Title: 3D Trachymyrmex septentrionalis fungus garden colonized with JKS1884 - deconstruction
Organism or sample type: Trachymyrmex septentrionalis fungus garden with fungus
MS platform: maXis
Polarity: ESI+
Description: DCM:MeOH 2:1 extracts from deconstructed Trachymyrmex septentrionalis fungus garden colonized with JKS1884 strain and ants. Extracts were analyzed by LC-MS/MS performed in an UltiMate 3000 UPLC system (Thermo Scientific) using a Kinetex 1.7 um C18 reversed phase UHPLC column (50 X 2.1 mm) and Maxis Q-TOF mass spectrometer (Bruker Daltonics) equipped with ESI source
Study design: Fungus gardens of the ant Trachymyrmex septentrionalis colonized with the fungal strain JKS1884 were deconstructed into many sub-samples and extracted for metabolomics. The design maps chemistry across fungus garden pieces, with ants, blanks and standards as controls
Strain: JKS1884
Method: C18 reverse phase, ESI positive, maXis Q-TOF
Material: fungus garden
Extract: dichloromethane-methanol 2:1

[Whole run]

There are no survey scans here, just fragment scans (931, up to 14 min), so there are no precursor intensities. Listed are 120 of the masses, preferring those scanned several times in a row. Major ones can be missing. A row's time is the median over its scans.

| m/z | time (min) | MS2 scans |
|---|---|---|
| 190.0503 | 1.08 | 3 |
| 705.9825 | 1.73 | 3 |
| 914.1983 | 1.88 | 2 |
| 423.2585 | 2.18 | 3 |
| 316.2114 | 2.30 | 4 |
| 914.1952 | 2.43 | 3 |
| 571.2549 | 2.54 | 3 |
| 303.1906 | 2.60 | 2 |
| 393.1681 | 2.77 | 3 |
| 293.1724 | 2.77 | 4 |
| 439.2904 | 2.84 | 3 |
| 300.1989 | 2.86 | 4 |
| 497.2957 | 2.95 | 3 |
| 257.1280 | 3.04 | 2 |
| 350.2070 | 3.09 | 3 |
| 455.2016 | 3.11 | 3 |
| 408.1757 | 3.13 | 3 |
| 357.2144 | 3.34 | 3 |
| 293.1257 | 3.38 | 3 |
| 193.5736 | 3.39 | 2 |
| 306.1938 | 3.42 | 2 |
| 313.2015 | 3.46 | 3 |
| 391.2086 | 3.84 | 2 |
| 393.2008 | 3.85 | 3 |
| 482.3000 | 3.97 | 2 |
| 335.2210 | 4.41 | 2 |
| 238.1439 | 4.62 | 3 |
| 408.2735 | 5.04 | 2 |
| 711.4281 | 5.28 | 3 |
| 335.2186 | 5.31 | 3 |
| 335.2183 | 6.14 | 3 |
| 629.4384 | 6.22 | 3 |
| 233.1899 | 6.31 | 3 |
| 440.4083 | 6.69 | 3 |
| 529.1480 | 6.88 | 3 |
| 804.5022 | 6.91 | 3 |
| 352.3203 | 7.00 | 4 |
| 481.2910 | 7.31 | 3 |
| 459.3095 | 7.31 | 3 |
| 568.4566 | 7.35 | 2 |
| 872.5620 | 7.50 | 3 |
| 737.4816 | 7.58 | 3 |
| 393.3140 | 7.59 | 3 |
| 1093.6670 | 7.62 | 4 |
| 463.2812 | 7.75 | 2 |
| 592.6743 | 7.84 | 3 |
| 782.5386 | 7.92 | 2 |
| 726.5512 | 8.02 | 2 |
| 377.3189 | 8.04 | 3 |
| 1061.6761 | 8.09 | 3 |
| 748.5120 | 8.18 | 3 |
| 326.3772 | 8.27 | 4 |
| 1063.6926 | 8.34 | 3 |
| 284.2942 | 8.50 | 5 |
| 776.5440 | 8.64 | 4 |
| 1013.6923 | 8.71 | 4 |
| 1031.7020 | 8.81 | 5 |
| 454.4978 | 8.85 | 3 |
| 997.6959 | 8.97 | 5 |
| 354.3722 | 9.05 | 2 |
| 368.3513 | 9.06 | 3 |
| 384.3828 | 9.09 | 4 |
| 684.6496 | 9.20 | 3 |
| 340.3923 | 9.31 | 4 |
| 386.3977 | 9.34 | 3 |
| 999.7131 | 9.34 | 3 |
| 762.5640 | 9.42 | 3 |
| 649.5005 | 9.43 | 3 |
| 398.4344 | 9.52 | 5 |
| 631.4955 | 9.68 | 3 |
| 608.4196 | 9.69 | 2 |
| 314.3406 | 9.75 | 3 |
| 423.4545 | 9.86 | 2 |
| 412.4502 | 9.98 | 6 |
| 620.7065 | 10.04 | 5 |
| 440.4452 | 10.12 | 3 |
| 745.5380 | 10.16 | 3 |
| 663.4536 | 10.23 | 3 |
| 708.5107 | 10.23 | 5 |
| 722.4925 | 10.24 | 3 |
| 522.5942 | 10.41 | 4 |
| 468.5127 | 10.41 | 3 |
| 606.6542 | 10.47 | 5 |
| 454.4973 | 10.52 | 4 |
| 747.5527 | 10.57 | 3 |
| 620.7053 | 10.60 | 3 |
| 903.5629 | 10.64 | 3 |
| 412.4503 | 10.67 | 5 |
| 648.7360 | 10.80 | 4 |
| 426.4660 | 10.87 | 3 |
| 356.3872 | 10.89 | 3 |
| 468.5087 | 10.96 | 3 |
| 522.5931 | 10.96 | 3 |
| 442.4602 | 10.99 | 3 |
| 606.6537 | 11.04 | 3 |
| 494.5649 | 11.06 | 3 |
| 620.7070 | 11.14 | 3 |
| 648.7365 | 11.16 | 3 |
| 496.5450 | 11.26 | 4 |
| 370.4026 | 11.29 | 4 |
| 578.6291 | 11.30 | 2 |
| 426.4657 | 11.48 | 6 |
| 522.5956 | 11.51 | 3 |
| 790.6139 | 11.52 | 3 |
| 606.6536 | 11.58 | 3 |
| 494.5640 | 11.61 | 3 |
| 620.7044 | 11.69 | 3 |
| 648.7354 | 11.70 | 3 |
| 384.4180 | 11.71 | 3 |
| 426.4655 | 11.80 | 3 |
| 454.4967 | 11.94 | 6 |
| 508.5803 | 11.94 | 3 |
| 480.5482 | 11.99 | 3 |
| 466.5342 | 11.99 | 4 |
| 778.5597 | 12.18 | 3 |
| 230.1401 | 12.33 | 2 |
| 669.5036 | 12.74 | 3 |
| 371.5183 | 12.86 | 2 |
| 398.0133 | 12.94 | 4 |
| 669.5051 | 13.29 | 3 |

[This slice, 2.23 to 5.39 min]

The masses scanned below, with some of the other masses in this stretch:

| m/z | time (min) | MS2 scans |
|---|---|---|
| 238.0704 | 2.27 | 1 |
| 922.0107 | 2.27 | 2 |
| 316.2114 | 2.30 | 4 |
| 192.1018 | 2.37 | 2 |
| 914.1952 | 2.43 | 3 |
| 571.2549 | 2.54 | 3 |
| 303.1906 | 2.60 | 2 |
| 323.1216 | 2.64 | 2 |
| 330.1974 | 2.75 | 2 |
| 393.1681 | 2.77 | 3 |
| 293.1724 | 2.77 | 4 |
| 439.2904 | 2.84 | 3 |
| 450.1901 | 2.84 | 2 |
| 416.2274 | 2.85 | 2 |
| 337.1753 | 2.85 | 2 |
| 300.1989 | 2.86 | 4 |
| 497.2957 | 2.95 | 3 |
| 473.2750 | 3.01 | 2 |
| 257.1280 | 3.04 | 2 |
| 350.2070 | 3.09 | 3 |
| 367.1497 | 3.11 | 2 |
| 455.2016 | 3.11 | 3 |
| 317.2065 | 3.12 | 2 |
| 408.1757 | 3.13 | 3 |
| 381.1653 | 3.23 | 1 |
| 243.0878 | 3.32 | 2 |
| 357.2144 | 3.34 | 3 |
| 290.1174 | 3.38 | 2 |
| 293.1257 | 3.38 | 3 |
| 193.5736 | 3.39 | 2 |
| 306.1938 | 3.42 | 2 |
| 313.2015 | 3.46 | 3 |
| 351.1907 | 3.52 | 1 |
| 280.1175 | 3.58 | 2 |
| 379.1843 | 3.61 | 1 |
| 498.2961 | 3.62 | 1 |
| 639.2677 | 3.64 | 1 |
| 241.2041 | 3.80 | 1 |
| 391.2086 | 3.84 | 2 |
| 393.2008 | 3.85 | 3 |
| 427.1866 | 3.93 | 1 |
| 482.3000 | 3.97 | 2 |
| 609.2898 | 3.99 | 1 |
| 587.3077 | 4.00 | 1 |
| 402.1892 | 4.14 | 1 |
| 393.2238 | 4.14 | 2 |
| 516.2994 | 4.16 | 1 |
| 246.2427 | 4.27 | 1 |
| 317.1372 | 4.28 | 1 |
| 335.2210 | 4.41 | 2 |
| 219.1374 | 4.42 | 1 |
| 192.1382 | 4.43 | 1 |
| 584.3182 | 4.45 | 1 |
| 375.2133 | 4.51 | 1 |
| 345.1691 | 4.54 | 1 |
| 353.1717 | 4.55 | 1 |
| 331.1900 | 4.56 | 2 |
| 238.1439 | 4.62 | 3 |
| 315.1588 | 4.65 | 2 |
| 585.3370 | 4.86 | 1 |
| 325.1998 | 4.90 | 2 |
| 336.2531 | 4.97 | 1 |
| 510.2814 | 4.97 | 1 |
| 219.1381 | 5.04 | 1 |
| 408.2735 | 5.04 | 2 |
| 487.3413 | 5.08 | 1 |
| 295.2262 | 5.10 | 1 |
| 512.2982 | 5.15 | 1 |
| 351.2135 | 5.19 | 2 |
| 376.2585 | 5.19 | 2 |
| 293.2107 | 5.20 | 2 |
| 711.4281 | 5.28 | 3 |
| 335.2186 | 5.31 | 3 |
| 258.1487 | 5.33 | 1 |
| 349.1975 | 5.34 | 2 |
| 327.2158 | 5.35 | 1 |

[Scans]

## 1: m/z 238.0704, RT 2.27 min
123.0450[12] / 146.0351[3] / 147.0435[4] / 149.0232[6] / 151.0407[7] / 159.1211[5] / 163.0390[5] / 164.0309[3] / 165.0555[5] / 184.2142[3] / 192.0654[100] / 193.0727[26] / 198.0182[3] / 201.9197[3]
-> Ion C11H12NO5+, likely [M+H]+ of C11H11NO5; structure open. Likely class: Carboxylic acids and derivatives.
Peaks: 123.0450: C7H7O2+; 149.0232: C8H5O3+ (loss of C3H7NO2); 163.0390: C9H7O3+ (loss of C2H5NO2); 165.0555: C9H9O3+ (loss of C2H3NO2); 192.0654: C10H10NO3+ (loss of CH2O2); 193.0727: C10H11NO3+•
Ranked candidates for C11H11NO5 [M+H]+: CC(C(=O)O)N1Cc2c(O)cc(O)cc2C1=O (in silico) (19%); not listed (81%)

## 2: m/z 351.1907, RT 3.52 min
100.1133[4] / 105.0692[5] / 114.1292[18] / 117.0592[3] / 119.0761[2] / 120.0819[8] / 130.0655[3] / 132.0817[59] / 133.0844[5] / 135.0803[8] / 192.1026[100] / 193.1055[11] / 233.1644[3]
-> Ion C18H27N2O5+, likely [M+H]+ of C18H26N2O5; structure open. Likely class: Carboxylic acids and derivatives.
Peaks: 105.0692: C8H9+; 120.0819: C8H10N+; 132.0817: C9H10N+; 135.0803: C9H11O+; 192.1026: C11H14NO2+
Ranked candidates for C18H26N2O5 [M+H]+: CC(C)CC(NC(=O)C(Cc1ccccc1)NCCC(=O)O)C(=O)O (37%); not listed (63%)

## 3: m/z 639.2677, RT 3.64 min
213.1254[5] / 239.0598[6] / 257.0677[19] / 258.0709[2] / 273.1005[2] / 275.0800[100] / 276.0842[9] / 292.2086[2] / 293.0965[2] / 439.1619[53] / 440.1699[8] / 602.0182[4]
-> Ion C35H38F3N2O6+; neutral C35H37F3N2O6, RDBE 17; structure open.
Peaks: 213.1254: C7H18FN2O4+; 275.0800: C15H10F3N2+; 439.1619: C25H22F3N2O2+

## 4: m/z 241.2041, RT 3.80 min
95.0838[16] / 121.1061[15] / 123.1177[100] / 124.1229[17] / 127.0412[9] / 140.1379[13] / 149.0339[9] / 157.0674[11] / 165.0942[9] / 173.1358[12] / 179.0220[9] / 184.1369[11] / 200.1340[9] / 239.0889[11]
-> No confident formula. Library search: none.

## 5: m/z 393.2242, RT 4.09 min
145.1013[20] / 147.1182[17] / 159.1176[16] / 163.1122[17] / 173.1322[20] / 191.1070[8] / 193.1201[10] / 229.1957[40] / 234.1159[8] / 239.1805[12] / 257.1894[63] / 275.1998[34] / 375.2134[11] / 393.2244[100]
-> Ion C20H34NaO6+, likely [M+Na]+ of C20H34O6; structure open.
Peaks: 145.1013: C11H13+; 159.1176: C12H15+; 163.1122: C11H15O+; 173.1322: C13H17+; 191.1070: C12H15O2+; 193.1201: C10H18NaO2+; 229.1957: C17H25+; 239.1805: C18H23+; 375.2134: C20H32NaO5+ (loss of H2O); 393.2244: C20H34NaO6+ (precursor)
Ranked candidates for C20H34O6 [M+Na]+: grayanotoxin III, CC1(O)CC23CC(O)C4(O)C(CC(O)C4(C)C)C(C)(O)C2CCC1C3O (18%); CC1(O)CC23CC1CCC2C(C)(O)C1CC(O)C(C)(C)C1(O)C(O)C3O (4%); CC1(O)C2CCC3(O)CC2(CC(O)C2(O)C1CC(O)C2(C)C)CC3(C)O (4%); CC1CCC2C(C)(CO)C(O)CCC2(C)C12CCC(CO)(CC(=O)O)O2 (3%); not listed (71%)

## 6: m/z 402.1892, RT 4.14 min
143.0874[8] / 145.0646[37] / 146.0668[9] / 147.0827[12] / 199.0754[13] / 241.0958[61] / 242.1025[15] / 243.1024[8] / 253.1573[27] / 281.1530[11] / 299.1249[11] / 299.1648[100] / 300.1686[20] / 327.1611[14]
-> Ion C22H28NO6+, likely [M+H]+ of C22H27NO6; structure open.
Peaks: 145.0646: C10H9O+; 199.0754: C13H11O2+; 241.0958: C11H15NO5+•; 242.1025: C11H16NO5+; 281.1530: C19H21O2+; 299.1648: C19H23O3+; 327.1611: C20H23O4+ (loss of C2H5NO2)

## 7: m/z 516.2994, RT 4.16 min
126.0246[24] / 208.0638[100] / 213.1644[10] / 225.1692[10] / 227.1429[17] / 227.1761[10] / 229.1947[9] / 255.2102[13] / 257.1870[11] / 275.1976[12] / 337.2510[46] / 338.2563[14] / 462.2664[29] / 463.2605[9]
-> [M+H]+ of C26H45NO7S; probably Taurocholic acid, CC(CCC(=O)NCCS(=O)(=O)O)C1CCC2C3C(O)CC4CC(O)CCC4(C)C3CC(O)C12C or a near isomer. Likely class: Steroids and steroid derivatives.
Peaks: 208.0638: C7H14NO4S+; 213.1644: C16H21+; 227.1429: C16H19O+; 229.1947: C17H25+; 255.2102: C19H27+; 462.2664: C26H40NO4S+ (loss of 3 H2O)

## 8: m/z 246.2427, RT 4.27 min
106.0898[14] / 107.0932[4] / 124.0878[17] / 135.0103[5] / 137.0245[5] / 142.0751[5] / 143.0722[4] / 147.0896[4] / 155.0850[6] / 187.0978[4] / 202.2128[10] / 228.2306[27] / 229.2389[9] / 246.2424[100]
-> Ion formula probably C14H32NO2+.

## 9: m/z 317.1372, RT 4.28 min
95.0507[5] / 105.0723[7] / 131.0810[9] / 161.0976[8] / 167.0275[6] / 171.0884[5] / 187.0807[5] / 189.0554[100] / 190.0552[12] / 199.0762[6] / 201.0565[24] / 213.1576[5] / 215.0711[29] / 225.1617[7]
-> Ion C18H21O5+, likely [M+H]+ of C18H20O5; structure open.
Peaks: 189.0554: C11H9O3+; 199.0762: C13H11O2+; 215.0711: C13H11O3+
Ranked candidates for C18H20O5 [M+H]+: CC(=O)OC(CC=C(C)C)c1coc(-c2cc(O)ccc2O)c1 (18%); not listed (82%)

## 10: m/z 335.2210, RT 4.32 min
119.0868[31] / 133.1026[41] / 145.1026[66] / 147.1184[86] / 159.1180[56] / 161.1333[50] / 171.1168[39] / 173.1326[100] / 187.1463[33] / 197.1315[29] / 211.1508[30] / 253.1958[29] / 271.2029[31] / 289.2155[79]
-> The ion is C20H31O4+. A better scan would help confirm this.

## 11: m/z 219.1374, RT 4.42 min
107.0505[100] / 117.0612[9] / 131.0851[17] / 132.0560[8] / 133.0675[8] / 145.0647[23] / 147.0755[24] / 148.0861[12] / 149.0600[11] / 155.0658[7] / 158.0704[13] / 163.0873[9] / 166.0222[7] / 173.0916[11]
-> Ion formula probably C14H19O2+.

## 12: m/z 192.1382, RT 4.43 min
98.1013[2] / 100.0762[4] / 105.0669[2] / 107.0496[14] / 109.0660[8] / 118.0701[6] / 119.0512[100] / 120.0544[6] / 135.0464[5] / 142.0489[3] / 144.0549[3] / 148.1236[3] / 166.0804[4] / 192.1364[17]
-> The ion is C12H18NO+. A better scan would help confirm this. Much of the strong signal is not assigned to this ion.

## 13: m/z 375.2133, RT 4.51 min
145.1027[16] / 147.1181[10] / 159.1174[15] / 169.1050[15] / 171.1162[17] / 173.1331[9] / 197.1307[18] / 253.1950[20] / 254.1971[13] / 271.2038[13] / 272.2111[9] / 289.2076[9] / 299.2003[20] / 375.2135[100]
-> The ion is C20H32NaO5+.
Peaks: 147.1181: C11H15+; 159.1174: C12H15+; 171.1162: C13H15+; 173.1331: C13H17+; 253.1950: C19H25+; 271.2038: C17H28NaO+; 375.2135: C20H32NaO5+ (precursor)

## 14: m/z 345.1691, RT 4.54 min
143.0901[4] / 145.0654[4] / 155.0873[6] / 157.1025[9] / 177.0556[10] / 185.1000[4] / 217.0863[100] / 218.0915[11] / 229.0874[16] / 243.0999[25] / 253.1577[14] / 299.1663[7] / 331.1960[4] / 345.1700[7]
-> The ion is C20H25O5+. A better scan would help confirm this.
Peaks: 145.0654: C10H9O+; 177.0556: C10H9O3+; 217.0863: C13H13O3+; 229.0874: C14H13O3+; 299.1663: C19H23O3+ (loss of CH2O2); 345.1700: C20H25O5+ (precursor)

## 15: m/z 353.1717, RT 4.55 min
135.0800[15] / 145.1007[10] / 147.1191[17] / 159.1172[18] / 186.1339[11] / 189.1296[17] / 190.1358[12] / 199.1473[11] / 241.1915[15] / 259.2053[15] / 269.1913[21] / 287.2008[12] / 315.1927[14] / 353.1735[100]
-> Ion formula probably C20H26NaO4+.

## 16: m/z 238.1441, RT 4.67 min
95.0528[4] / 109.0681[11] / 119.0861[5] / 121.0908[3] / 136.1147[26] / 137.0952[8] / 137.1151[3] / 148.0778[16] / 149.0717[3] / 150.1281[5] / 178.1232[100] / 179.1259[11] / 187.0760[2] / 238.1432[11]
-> Ion C13H20NO3+, likely [M+H]+ of C13H19NO3; structure open. A better scan would help confirm this.
Peaks: 119.0861: C9H11+; 150.1281: C10H16N+ (loss of C3H4O3); 178.1232: C11H16NO+ (loss of C2H4O2); 238.1432: C13H20NO3+ (precursor)

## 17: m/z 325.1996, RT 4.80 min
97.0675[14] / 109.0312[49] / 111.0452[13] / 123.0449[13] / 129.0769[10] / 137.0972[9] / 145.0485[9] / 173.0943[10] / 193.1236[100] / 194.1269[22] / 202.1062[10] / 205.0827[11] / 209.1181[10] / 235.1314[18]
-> Ion formula probably C18H29O5+.
Peaks: 111.0452: C6H7O2+; 123.0449: C7H7O2+; 137.0972: C9H13O+; 193.1236: C12H17O2+; 209.1181: C12H17O3+
Ranked candidates for C18H28O5 [M+H]+: CC(C)(C)c1ccc2c(c1)OCCOCCOCCOCCO2 (40%); not listed (60%)

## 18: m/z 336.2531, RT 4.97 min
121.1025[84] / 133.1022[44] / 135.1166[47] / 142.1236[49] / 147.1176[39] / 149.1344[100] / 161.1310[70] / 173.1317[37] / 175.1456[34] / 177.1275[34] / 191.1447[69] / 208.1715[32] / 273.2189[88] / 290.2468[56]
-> Small ions: 147.1176 C11H15+, 142.1236 C8H16NO+, 135.1166 C10H15+, 133.1022 C10H13+. No confident formula. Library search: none.

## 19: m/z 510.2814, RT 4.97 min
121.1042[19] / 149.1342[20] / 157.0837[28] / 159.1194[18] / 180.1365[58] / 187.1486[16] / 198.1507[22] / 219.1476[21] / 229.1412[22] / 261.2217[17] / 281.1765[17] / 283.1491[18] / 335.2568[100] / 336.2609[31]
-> Ion formula probably C28H41NNaO6+.
Peaks: 157.0837: C6H14NaO3+; 180.1365: C9H19NNaO+; 187.1486: C14H19+; 229.1412: C10H22NaO4+; 261.2217: C18H29O+; 281.1765: C16H25O4+

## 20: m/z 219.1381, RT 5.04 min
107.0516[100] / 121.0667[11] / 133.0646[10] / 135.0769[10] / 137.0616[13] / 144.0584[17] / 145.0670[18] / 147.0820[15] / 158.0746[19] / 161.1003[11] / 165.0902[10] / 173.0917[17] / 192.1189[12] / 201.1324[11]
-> The ion is C14H19O2+. A better scan would help confirm this. Much of the strong signal is not assigned to this ion.

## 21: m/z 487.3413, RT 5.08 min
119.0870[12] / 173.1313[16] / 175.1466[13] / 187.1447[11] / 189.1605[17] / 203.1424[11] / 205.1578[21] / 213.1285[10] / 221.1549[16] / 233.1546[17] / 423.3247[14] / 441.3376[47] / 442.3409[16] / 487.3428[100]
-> Ion C30H47O5+, likely [M+H]+ of C30H46O5; structure open.

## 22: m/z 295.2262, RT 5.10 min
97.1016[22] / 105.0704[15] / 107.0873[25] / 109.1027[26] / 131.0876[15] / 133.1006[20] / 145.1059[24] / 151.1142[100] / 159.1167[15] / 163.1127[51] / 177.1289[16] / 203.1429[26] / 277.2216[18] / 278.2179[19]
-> The ion is C18H31O3+. A better scan would help confirm this. Much of the strong signal is not assigned to this ion.

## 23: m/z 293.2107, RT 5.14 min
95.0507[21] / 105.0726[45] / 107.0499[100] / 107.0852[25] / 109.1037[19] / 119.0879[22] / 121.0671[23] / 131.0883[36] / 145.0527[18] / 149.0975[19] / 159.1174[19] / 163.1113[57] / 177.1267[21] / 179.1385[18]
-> The ion is C18H29O3+. A better scan would help confirm this. Much of the strong signal is not assigned to this ion.

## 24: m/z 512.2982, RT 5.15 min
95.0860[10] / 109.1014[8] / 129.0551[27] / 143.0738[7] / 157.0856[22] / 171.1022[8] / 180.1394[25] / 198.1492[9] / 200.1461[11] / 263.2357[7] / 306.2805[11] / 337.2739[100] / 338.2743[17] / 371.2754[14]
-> Small ions: 171.1022 C9H15O3+, 129.0551 C6H9O3+, 109.1014 C8H13+, 95.0860 C7H11+. No confident formula. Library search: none.

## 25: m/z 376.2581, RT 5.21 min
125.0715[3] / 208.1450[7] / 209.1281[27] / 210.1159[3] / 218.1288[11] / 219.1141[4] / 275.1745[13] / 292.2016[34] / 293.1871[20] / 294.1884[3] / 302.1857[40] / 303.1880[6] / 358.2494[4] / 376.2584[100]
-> Likely CC(C)(C)C(=O)Nc1cc(NC(=O)C(C)(C)C)cc(NC(=O)C(C)(C)C)c1 (C21H33N3O3, [M+H]+). Likely class: Benzene and substituted derivatives.
Peaks: 125.0715: C6H9N2O+; 208.1450: C11H18N3O+; 209.1281: C11H17N2O2+; 218.1288: C12H16N3O+; 219.1141: C12H15N2O2+; 275.1745: C16H23N2O2+ (piece *c1cc(NC(=O)C(C)(C)C)cc(NC(=O)C(C)(C)C)c1); 292.2016: C16H26N3O2+ (piece *Nc1cc(NC(=O)C(C)(C)C)cc(NC(=O)C(C)(C)C)c1); 293.1871: C16H25N2O3+ (loss of C5H9N); 302.1857: C17H24N3O2+ (loss of C4H10O); 358.2494: C21H32N3O2+ (loss of H2O); 376.2584: C21H34N3O3+ (precursor)
Ranked candidates for C21H33N3O3 [M+H]+: CC(C)(C)C(=O)Nc1cc(NC(=O)C(C)(C)C)cc(NC(=O)C(C)(C)C)c1 (71%); not listed (29%)

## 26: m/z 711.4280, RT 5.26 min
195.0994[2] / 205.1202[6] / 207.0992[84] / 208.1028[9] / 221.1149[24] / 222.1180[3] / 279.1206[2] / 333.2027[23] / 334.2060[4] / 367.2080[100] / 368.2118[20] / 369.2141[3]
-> Ion formula probably C36H64NaO12+.
Peaks: 205.1202: C11H18NaO2+; 207.0992: C10H16NaO3+; 221.1149: C11H18NaO3+; 333.2027: C18H30NaO4+

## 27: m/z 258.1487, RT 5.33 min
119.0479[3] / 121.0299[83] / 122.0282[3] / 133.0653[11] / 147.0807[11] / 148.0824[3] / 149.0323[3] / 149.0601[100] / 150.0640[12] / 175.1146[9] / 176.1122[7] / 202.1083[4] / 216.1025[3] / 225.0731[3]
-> Ion formula probably C16H20NO2+.
Peaks: 133.0653: C9H9O+; 147.0807: C10H11O+; 149.0601: C9H9O2+

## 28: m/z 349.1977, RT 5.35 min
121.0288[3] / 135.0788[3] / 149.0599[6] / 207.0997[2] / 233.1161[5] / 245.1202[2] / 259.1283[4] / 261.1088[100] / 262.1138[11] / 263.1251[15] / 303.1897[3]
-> Ion C18H30NaO5+, likely [M+Na]+ of C18H30O5; structure open. This ion alone may not settle the call.
Peaks: 149.0599: C9H9O2+; 233.1161: C12H18NaO3+; 261.1088: C13H18NaO4+ (loss of C5H12O); 263.1251: C13H20NaO4+ (loss of C5H10O)

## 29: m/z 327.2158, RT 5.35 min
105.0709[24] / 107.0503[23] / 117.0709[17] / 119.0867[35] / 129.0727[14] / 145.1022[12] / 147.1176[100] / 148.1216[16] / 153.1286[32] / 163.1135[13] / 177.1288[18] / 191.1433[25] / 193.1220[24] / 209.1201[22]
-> Elutes with scan 28, and together they fit one molecule, C18H30O5, as [M+Na]+ there and [M+H]+ here. The ion is then C18H31O5+.
Peaks: 105.0709: C8H9+; 107.0503: C7H7O+; 117.0709: C9H9+; 119.0867: C9H11+; 145.1022: C11H13+; 147.1176: C11H15+; 153.1286: C10H17O+; 191.1433: C13H19O+; 193.1220: C12H17O2+

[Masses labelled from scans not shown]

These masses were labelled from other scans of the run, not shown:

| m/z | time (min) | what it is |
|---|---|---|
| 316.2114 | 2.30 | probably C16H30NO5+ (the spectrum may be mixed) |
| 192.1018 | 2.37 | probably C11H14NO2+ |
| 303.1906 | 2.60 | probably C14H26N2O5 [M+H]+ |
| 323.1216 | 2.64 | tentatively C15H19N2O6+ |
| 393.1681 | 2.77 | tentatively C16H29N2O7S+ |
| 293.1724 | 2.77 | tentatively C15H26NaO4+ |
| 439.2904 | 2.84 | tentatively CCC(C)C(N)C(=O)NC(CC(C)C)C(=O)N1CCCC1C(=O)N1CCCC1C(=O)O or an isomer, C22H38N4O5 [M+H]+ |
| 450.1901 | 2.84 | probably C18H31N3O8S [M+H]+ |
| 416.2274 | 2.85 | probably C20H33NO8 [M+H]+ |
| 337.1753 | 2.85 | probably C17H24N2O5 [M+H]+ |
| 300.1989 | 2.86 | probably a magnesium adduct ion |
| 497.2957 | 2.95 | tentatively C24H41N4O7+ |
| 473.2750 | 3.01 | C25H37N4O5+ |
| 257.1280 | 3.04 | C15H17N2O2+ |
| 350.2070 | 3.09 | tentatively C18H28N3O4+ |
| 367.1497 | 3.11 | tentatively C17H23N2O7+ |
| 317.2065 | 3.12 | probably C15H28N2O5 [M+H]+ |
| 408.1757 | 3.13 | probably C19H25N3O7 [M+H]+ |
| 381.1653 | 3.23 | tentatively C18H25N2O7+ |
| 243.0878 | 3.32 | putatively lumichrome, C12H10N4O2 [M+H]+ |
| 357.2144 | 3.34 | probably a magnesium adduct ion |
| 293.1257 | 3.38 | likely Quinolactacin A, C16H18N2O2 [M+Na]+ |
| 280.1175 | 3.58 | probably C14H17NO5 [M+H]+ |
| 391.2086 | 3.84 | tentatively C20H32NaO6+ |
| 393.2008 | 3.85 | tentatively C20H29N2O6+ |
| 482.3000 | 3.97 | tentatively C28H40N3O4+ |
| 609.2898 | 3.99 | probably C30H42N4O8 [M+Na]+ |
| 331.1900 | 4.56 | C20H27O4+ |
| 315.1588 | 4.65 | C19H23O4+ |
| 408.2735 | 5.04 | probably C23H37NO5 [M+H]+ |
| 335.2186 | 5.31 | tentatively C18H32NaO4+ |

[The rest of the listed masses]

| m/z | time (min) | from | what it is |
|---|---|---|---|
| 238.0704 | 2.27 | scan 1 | probably C11H11NO5 [M+H]+ |
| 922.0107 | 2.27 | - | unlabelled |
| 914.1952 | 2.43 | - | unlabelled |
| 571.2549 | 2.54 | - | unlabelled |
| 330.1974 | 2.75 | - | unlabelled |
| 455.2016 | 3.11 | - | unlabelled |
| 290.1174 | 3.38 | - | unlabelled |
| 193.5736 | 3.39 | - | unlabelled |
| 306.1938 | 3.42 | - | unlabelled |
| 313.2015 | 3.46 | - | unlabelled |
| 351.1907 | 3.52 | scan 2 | probably C18H26N2O5 [M+H]+ |
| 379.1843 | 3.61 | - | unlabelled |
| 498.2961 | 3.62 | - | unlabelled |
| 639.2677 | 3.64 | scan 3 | C35H38F3N2O6+ |
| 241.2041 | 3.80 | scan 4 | unlabelled |
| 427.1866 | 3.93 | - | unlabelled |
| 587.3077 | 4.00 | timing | probably [M+H]+ of the molecule that gives 609.2898 (C30H42N4O8) |
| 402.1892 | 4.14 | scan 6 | probably C22H27NO6 [M+H]+ |
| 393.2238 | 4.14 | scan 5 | probably C20H34O6 [M+Na]+ |
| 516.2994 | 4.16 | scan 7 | likely Taurocholic acid or an isomer, C26H45NO7S [M+H]+ |
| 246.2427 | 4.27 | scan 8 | tentatively C14H32NO2+ |
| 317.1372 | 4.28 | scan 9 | probably C18H20O5 [M+H]+ |
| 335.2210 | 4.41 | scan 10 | probably C20H31O4+ |
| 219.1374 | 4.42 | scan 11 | tentatively C14H19O2+ |
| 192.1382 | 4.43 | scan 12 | probably C12H18NO+ (the spectrum may be mixed) |
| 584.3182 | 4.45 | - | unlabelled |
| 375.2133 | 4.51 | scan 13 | C20H32NaO5+ |
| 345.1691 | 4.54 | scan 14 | probably C20H25O5+ |
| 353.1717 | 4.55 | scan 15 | tentatively C20H26NaO4+ |
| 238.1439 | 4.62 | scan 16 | probably C13H19NO3 [M+H]+ |
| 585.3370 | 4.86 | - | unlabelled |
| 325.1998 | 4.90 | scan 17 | tentatively C18H29O5+ |
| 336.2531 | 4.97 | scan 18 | unlabelled |
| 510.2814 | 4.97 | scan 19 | tentatively C28H41NNaO6+ |
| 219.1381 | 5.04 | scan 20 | probably C14H19O2+ (the spectrum may be mixed) |
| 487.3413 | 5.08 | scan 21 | probably C30H46O5 [M+H]+ |
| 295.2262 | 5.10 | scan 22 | probably C18H31O3+ (the spectrum may be mixed) |
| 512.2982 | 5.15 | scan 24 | unlabelled |
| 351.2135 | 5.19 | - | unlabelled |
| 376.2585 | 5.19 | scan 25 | likely CC(C)(C)C(=O)Nc1cc(NC(=O)C(C)(C)C)cc(NC(=O)C(C)(C)C)c1, C21H33N3O3 [M+H]+, usually a lab contaminant |
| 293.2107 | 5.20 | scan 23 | probably C18H29O3+ (the spectrum may be mixed) |
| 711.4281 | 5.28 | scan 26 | tentatively C36H64NaO12+ |
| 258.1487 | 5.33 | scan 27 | tentatively C16H20NO2+ |
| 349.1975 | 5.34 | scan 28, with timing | probably [M+Na]+ of the molecule that gives 327.2158 (C18H30O5) |
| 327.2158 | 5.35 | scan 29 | probably C18H30O5 [M+H]+ |

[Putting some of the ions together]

- At 3.99 min, 2 masses probably come from one molecule, C30H42N4O8: 609.2898 [M+Na]+ and 587.3077 [M+H]+.
- At 5.35 min, 2 masses probably come from one molecule, C18H30O5: 327.2158 [M+H]+ and 349.1975 [M+Na]+.